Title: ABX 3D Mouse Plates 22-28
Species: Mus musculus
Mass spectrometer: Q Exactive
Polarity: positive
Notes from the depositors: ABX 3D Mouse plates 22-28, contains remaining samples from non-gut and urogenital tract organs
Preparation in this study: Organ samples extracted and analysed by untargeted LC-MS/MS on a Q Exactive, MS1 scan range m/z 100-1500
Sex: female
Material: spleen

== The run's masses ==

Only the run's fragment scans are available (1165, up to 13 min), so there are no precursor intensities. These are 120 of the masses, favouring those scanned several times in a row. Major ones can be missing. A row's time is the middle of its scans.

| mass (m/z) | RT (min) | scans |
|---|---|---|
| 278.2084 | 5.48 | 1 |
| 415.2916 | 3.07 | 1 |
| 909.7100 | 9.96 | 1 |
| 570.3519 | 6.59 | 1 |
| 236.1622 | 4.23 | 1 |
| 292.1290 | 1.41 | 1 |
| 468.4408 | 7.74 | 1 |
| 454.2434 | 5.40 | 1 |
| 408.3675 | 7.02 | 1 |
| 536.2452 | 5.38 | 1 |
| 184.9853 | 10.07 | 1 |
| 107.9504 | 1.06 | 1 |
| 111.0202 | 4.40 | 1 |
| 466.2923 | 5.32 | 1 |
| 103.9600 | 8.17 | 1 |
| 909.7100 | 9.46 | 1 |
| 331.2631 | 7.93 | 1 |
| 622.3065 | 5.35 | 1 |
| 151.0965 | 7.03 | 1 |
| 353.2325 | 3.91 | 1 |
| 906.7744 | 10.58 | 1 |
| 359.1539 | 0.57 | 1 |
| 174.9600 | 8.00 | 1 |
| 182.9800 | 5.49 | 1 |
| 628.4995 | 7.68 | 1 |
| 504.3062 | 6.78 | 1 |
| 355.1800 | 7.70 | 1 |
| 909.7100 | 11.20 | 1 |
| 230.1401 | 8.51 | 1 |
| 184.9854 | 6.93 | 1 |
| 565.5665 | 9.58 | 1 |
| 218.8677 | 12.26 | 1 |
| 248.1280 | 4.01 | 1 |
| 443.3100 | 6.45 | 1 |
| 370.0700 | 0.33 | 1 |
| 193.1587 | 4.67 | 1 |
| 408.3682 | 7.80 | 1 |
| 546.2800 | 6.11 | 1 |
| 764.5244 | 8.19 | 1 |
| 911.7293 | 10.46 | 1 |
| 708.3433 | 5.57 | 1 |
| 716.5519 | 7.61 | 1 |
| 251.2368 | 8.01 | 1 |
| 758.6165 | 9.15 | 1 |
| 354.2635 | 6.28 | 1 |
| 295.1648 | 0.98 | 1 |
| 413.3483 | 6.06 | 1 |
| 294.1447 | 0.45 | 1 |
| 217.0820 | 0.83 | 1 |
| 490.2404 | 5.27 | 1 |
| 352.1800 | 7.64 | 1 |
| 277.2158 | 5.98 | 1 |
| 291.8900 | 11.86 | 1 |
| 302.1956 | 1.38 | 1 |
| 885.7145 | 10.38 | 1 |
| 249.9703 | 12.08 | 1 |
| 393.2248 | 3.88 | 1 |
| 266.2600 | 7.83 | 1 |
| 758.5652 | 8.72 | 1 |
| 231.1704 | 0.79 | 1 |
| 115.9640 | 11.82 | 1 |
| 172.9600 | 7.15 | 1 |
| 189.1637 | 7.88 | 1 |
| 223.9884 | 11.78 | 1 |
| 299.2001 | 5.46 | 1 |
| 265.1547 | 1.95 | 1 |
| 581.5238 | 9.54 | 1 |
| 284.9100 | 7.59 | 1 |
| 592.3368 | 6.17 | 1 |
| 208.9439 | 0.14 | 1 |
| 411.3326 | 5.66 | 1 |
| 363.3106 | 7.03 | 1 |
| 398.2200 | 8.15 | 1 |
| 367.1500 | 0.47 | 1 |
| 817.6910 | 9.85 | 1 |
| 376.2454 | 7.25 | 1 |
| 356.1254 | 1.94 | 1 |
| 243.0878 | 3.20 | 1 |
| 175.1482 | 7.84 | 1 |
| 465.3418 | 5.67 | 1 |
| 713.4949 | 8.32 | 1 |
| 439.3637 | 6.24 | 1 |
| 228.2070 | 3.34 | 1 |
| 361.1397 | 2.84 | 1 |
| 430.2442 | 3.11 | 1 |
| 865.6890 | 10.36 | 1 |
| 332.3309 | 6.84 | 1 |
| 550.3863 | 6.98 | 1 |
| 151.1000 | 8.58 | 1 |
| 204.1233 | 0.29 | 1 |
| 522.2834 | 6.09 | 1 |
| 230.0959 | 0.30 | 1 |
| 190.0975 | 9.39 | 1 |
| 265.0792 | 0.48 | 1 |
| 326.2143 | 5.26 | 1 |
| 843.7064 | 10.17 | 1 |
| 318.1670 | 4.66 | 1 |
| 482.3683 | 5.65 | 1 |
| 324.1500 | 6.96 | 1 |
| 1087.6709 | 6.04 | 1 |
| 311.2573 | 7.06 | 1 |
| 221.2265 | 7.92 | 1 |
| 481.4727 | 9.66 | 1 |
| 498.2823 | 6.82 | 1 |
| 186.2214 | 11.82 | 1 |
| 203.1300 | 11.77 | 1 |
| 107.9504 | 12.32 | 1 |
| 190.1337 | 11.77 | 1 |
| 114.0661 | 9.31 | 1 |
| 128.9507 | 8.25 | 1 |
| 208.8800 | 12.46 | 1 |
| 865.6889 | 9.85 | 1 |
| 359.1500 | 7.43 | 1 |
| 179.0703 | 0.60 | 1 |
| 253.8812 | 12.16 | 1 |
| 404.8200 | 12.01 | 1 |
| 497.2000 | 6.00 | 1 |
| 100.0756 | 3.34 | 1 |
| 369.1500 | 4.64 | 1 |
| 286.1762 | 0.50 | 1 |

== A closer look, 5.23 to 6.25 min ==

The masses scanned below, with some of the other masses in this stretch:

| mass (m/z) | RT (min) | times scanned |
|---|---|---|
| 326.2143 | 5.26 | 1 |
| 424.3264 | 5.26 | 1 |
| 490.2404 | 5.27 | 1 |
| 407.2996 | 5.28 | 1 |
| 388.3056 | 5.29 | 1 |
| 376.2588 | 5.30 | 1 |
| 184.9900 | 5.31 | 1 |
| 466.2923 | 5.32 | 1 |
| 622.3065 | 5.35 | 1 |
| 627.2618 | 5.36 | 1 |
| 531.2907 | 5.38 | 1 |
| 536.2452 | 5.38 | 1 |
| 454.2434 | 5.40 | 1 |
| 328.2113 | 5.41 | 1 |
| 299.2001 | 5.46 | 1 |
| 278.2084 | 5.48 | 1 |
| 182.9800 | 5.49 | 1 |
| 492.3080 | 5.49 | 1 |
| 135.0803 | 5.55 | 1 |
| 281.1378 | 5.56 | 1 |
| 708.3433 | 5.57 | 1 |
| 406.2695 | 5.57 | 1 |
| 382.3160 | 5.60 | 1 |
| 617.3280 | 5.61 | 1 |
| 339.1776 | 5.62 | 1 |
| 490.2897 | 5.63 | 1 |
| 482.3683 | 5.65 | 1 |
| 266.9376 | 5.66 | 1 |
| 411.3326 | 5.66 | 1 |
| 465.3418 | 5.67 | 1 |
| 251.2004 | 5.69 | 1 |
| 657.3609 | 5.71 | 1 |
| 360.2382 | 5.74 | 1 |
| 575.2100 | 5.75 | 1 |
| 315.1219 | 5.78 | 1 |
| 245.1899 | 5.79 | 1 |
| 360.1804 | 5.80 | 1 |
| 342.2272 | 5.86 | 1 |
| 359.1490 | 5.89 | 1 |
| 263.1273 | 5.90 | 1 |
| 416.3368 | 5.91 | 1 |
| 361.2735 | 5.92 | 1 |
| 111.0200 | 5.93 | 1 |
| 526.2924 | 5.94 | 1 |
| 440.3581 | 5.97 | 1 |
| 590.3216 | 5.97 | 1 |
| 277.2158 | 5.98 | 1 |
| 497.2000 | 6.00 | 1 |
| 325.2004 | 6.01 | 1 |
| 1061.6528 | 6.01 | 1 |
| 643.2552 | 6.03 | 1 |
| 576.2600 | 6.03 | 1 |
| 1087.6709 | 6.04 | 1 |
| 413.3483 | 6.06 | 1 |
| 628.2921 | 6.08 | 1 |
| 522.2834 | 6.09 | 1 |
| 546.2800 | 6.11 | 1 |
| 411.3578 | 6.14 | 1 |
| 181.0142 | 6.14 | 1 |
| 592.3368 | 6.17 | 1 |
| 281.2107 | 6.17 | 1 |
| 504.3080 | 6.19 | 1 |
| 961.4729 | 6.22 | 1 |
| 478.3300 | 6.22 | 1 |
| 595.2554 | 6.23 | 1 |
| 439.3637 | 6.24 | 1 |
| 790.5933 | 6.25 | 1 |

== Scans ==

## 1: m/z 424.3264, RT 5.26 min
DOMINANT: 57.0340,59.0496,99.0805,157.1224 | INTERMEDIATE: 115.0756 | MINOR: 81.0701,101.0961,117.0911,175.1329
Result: Peaks explained: 157.1224 C9H17O2+, 57.0340 C3H5O+. Tentatively C=CCOCC(C)OCC(C)OCC(C)OCC(C)OCC(C)OCC(C)O (C21H42O7, [M+NH4]+). Likely class: Organooxygen compounds.
Structure candidates for C21H42O7 [M+NH4]+, most likely first:
C=CCOCC(C)OCC(C)OCC(C)OCC(C)OCC(C)OCC(C)O: 0.62
C=CCOC(C)COC(C)COC(C)COC(C)COC(C)COC(C)CO (in silico): 0.03
not listed: 0.35

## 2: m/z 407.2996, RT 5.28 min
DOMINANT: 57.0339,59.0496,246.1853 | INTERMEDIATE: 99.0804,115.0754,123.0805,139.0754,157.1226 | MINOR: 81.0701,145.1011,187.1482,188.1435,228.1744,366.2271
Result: Appears at about the same time as scan 1, and together they fit one molecule, C21H42O7, as [M+NH4]+ there and [M+H]+ here. Peaks explained: 157.1226 C9H17O2+, 139.0754 C8H11O2+, 59.0496 C3H7O+, 57.0339 C3H5O+. Tentatively C=CCOCC(C)OCC(C)OCC(C)OCC(C)OCC(C)OCC(C)O (C21H42O7, [M+H]+). Likely class: Organooxygen compounds.
Structure candidates for C21H42O7 [M+H]+, most likely first:
C=CCOCC(C)OCC(C)OCC(C)OCC(C)OCC(C)OCC(C)O: 0.55
not listed: 0.45

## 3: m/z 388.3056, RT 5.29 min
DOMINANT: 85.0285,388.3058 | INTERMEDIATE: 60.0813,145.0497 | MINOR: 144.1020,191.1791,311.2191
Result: Fragments: 85.0285 C4H5O2+, 60.0813 C3H10N+. Fragments are those of a acylcarnitine. Mass fits CAR 14:0;O, C21H41NO5, as [M+H]+.

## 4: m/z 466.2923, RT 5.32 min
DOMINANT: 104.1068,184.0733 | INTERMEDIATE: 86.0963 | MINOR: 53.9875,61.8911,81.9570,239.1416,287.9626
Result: Fragments: 184.0733 C5H15NO4P+, 104.1068 C5H14NO+. Fragments are those of a lysophosphatidylcholine. Mass fits LPC 14:1, C22H44NO7P, as [M+H]+.

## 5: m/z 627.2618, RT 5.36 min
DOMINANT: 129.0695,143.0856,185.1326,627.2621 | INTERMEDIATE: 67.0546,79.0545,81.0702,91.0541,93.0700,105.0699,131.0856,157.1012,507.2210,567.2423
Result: Precursor loses C2H4O2 to 567.2423. Best ion formula, uncertain: C28H44NaO14+. This ion alone may not settle the call.

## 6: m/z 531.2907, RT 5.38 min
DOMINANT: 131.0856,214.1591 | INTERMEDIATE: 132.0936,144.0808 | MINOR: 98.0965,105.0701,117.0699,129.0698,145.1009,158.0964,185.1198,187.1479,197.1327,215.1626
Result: Fragments with one fitting formula: 144.0808 C10H10N+, 131.0856 C10H11+, 129.0698 C10H9+, 117.0699 C9H9+, 98.0965 C6H12N+. Formula candidates: C25H43N2O10+ 0.41.

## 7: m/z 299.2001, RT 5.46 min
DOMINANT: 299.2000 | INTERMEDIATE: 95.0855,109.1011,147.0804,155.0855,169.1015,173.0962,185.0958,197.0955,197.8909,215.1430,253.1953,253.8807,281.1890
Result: Peaks explained: 281.1890 C20H25O+, 253.1953 C19H25+, 215.1430 C15H19O+, 169.1015 C13H13+, 155.0855 C12H11+, 95.0855 C7H11+. Composition C20H27O2+; not identified further.

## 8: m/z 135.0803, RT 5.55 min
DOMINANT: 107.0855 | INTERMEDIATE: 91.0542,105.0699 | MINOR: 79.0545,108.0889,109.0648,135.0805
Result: Fragments: 107.0855 C8H11+, 105.0699 C8H9+, 91.0542 C7H7+. Composition C9H11O+; not identified further. Likely class: Benzene and substituted derivatives.

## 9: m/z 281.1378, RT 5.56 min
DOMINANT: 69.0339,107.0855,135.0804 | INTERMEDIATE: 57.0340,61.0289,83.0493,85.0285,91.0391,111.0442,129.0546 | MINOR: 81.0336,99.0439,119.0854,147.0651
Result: Fragments: 135.0804 C9H11O+, 107.0855 C8H11+, 83.0493 C5H7O+, 69.0339 C4H5O+, 61.0289 C2H5O2+, 57.0340 C3H5O+. Composition C15H21O5+; not identified further.
Structure candidates for C15H22O6 [M+H-H2O]+, most likely first:
Cc1ccc(C2OC(CO)C(O)C(C(O)CO)O2)cc1C: 0.27
Cc1ccc(C2OCC(O)C(C(O)C(O)CO)O2)cc1C: 0.09
Cc1ccc(C2OCC(O)C(C(O)C(O)CO)O2)c(C)c1: 0.07
not listed: 0.57

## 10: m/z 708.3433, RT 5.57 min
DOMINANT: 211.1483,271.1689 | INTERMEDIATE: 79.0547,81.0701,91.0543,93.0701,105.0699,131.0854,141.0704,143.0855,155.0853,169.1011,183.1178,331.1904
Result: Fragments: 271.1689 C18H23O2+, 211.1483 C16H19+, 169.1011 C13H13+, 81.0701 C6H9+. Ion C32H54NO16+, likely [M+NH4]+ of C32H50O16; structure open.

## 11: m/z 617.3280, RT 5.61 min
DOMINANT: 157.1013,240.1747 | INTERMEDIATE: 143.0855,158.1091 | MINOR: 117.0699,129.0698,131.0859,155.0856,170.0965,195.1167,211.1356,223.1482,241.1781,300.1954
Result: Fragments with one fitting formula: 170.0965 C12H12N+, 157.1013 C12H13+, 155.0856 C12H11+, 143.0855 C11H11+, 129.0698 C10H9+. Formula candidates: C29H49N2O12+ 0.16.

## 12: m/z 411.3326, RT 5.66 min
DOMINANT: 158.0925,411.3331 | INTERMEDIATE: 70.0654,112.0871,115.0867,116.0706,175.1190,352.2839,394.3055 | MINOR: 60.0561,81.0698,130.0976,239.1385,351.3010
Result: Precursor loses NH3 to 394.3055. Assigned ions: 175.1190 C6H15N4O2+, 158.0925 C6H12N3O2+, 116.0706 C5H10NO2+, 115.0867 C5H11N2O+, 112.0871 C5H10N3+, 70.0654 C4H8N+. Tentatively the lipid FA 16:1 amide of arginine (C22H42N4O3, [M+H]+).

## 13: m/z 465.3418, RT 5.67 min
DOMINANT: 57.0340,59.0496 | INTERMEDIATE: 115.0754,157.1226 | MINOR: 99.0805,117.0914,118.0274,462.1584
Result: Peaks explained: 157.1226 C9H17O2+, 59.0496 C3H7O+, 57.0340 C3H5O+. Ion C24H49O8+, likely [M+H]+ of C24H48O8; structure open. Likely class: Organooxygen compounds.
Structure candidates, most likely first:
C=CCOCC(C)OCC(C)OCC(C)OCC(C)OCC(C)OCC(C)OCC(C)O as [M+H]+ (in silico): 0.16
PPG (8), CC(O)COC(C)COC(C)COC(C)COC(C)COC(C)COC(C)COC(C)CO as [M+H-H2O]+: 0.10
not listed: 0.74

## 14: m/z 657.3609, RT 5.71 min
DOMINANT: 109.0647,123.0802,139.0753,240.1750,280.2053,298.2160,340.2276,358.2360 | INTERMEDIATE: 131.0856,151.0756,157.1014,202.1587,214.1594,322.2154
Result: Fragments with one fitting formula: 157.1014 C12H13+, 131.0856 C10H11+.

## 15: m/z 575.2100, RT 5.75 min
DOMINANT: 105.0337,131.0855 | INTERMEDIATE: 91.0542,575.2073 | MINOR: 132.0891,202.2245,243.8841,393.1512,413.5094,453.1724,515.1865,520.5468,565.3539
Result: Formula candidates: C27H36NaO12+ 0.55. If right, neutral C27H36O12, [M+Na]+. Under C27H36NaO12+: fragments: 131.0855 C10H11+, 105.0337 C7H5O+.

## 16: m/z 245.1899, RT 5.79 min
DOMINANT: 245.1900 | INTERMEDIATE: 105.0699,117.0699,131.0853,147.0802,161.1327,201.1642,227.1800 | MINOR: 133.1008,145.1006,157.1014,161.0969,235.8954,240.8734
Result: Fragment formulas: 201.1642 C15H21+, 161.1327 C12H17+, 131.0853 C10H11+. Composition C17H25O+; not identified further.

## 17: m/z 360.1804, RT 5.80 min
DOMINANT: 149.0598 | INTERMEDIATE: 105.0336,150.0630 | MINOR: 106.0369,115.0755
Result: Assigned product ions: 149.0598 C9H9O2+, 105.0336 C7H5O+. Best ion formula, uncertain: C20H26NO5+.

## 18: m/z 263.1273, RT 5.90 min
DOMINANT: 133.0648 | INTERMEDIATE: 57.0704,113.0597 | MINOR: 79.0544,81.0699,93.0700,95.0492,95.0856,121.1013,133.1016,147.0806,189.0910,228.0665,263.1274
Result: Assigned product ions: 133.0648 C9H9O+, 113.0597 C6H9O2+, 57.0704 C4H9+. Composition C15H19O4+; not identified further.

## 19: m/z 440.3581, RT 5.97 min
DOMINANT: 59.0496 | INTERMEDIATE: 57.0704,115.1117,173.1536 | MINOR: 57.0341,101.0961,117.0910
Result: Peaks explained: 173.1536 C10H21O2+, 115.1117 C7H15O+, 59.0496 C3H7O+. Ion C22H50NO7+, likely [M+NH4]+ of C22H46O7; structure open. Likely class: Organooxygen compounds.
Structure candidates for C22H46O7 [M+NH4]+, most likely first:
CCCCOCC(C)OCC(C)OCC(C)OCC(C)OCC(C)OCC(C)O: 0.44
CCCCOC(C)COC(C)COC(C)COC(C)COC(C)COC(C)CO: 0.14
CC(C)COC(C)COC(C)COC(C)COC(C)COC(C)COC(C)CO: 0.05
not listed: 0.37

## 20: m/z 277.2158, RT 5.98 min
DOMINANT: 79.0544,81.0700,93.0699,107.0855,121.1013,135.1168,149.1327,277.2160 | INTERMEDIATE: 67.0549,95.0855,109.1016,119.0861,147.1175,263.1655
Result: Peaks explained: 135.1168 C10H15+, 93.0699 C7H9+. C18H30O3, seen as [M+H-H2O]+: FA 18:3;O. Belongs to fatty acid.

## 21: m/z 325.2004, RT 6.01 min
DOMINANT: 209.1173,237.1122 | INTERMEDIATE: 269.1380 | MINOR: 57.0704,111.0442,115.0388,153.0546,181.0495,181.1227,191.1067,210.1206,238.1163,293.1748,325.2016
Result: Precursor loses C4H8 to 269.1380. Ion C18H29O5+, likely [M+H]+ of C18H28O5; structure open.

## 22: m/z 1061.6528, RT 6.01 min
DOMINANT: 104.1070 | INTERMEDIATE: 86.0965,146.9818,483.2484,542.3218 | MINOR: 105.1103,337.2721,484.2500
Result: Assigned ions: 146.9818 C2H5NaO4P+, 104.1070 C5H14NO+, 86.0965 C5H12N+. Composition C52H100N2NaO14P2+; not identified further. Likely class: Glycerophospholipids.

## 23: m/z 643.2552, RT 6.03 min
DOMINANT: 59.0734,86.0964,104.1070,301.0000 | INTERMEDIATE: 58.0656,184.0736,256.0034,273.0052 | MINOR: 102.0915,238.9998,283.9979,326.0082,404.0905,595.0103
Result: Fragments with one fitting formula: 104.1070 C5H14NO+, 102.0915 C5H12NO+, 86.0964 C5H12N+, 58.0656 C3H8N+. Commonly read as 104.1070 (choline), though other structures fit.

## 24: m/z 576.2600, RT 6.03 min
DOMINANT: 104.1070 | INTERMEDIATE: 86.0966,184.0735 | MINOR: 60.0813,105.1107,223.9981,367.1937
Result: Fragments with one fitting formula: 104.1070 C5H14NO+, 86.0966 C5H12N+. Commonly read as 104.1070 (choline), though other structures fit. Formula candidates: C33H38NO8+ 0.28; C28H43NNaO8S+ 0.20.

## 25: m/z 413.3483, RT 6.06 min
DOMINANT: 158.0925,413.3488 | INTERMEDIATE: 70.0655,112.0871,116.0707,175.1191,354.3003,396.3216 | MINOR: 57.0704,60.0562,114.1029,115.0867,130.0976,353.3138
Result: Assigned ions: 175.1191 C6H15N4O2+, 158.0925 C6H12N3O2+, 116.0707 C5H10NO2+, 70.0655 C4H8N+. Putatively C16:0 N-Acyl Arginine (C22H44N4O3, [M+H]+): CCCCCCCCCCCCCCCC(=O)NC(CCCN=C(N)N)C(=O)O Branching and double-bond position are not determined by this spectrum.

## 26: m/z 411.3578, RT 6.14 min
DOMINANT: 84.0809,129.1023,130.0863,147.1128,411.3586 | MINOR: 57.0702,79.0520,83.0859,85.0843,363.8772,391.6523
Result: Assigned product ions: 130.0863 C6H12NO2+, 129.1023 C6H13N2O+, 84.0809 C5H10N+. Ion C24H47N2O3+, likely [M+H]+ of C24H46N2O3; structure open. Likely class: Carboxylic acids and derivatives.

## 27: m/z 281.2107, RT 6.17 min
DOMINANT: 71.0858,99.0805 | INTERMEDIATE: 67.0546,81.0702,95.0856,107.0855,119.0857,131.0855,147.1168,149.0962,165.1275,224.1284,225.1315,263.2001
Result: Precursor loses H2O to 263.2001. Assigned product ions: 149.0962 C10H13O+, 119.0857 C9H11+, 107.0855 C8H11+, 99.0805 C6H11O+, 81.0702 C6H9+, 71.0858 C5H11+. Tentatively the lipid FA 17:3;O (C17H28O3, [M+H]+).

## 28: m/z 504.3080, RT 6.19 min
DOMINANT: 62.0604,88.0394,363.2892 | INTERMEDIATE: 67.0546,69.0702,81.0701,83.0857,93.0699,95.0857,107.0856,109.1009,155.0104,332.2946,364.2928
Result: Peaks explained: 363.2892 C23H39O3+, 88.0394 C3H6NO2+, 62.0604 C2H8NO+. Composition C25H47NO7P+; not identified further. Likely class: Glycerophospholipids.

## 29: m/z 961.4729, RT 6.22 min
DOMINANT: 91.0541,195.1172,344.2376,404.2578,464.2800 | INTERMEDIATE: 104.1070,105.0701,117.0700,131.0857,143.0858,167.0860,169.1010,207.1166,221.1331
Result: Fragments with one fitting formula: 169.1010 C13H13+, 143.0858 C11H11+, 117.0700 C9H9+, 105.0701 C8H9+, 91.0541 C7H7+. Commonly read as 91.0541 (benzyl or tropylium), though other structures fit.

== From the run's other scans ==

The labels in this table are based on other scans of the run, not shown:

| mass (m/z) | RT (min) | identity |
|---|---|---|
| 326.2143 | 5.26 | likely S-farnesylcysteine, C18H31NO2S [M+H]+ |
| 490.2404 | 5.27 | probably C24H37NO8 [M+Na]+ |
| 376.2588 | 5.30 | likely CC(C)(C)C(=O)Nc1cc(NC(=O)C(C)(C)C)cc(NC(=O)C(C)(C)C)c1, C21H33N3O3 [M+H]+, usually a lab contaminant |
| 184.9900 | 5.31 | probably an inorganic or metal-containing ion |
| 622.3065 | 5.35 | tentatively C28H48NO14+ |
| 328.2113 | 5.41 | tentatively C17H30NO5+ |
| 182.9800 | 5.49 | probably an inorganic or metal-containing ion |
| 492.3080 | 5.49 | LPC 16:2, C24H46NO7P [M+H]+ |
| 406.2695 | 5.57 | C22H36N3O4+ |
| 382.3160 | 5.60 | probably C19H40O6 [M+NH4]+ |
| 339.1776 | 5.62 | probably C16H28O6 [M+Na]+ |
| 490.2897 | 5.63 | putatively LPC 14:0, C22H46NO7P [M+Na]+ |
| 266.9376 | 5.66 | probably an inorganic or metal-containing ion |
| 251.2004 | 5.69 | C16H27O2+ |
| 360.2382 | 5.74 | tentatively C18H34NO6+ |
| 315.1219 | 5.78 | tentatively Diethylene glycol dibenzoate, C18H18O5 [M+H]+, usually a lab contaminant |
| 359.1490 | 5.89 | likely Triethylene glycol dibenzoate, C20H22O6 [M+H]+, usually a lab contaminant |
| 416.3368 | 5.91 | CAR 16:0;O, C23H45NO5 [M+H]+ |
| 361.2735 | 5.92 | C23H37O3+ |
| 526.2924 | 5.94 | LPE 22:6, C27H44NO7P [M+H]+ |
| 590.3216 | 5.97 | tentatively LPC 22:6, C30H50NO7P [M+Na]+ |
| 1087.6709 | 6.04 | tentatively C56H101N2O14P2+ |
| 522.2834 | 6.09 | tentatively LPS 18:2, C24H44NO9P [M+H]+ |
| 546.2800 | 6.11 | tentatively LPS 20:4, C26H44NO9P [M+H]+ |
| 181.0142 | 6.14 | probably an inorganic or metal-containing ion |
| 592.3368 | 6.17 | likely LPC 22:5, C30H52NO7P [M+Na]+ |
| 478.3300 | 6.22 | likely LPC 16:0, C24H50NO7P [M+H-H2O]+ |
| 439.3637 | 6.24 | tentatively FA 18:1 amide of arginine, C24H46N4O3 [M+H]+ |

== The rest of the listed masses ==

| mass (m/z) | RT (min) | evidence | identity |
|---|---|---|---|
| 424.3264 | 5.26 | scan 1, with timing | probably [M+NH4]+ of the molecule that gives 407.2996 (tentatively C=CCOCC(C)OCC(C)OCC(C)OCC(C)OCC(C)OCC(C)O), usually a lab contaminant |
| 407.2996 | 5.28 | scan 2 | tentatively C=CCOCC(C)OCC(C)OCC(C)OCC(C)OCC(C)OCC(C)O, C21H42O7 [M+H]+, usually a lab contaminant |
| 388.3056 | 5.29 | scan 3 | CAR 14:0;O, C21H41NO5 [M+H]+ |
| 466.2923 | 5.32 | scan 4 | LPC 14:1, C22H44NO7P [M+H]+ |
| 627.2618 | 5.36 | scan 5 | tentatively C28H44NaO14+ |
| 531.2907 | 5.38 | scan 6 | unknown |
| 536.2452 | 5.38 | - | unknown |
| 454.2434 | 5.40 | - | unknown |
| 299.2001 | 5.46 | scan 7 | C20H27O2+ |
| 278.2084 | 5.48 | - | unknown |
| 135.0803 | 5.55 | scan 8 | C9H11O+ |
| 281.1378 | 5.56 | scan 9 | C15H21O5+ |
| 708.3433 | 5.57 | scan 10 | probably C32H50O16 [M+NH4]+ |
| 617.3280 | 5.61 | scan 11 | unknown |
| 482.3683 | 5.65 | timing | probably [M+NH4]+ of the molecule that gives 465.3418 (C24H48O8) |
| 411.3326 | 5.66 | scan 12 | tentatively FA 16:1 amide of arginine, C22H42N4O3 [M+H]+ |
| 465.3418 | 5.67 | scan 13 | probably C24H48O8 [M+H]+ |
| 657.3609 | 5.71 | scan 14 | unknown |
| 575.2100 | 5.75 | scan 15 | unknown |
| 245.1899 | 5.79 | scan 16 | C17H25O+ |
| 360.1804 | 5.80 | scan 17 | tentatively C20H26NO5+ |
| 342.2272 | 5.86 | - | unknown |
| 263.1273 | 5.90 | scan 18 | C15H19O4+ |
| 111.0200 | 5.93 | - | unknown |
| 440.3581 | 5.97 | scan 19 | probably C22H46O7 [M+NH4]+ |
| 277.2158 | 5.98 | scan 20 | putatively FA 18:3;O, C18H30O3 [M+H-H2O]+ |
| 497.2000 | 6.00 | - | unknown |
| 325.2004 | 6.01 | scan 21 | probably C18H28O5 [M+H]+ |
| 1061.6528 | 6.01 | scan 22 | C52H100N2NaO14P2+ |
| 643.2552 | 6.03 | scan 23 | unknown |
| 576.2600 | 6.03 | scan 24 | unknown |
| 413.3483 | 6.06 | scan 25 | putatively C16:0 N-Acyl Arginine or an isomer, C22H44N4O3 [M+H]+ |
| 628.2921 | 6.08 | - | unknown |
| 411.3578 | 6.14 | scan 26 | probably C24H46N2O3 [M+H]+ |
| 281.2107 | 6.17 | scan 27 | tentatively FA 17:3;O, C17H28O3 [M+H]+ |
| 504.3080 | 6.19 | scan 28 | C25H47NO7P+ |
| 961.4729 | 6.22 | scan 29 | unknown |
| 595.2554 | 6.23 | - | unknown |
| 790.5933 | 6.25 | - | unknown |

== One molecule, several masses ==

- At 5.28 min, 2 masses probably come from one molecule, tentatively C=CCOCC(C)OCC(C)OCC(C)OCC(C)OCC(C)OCC(C)O (C21H42O7), usually a lab contaminant: 407.2996 [M+H]+ and 424.3264 [M+NH4]+.
- At 5.67 min, 2 masses probably come from one molecule, C24H48O8: 465.3418 [M+H]+ and 482.3683 [M+NH4]+.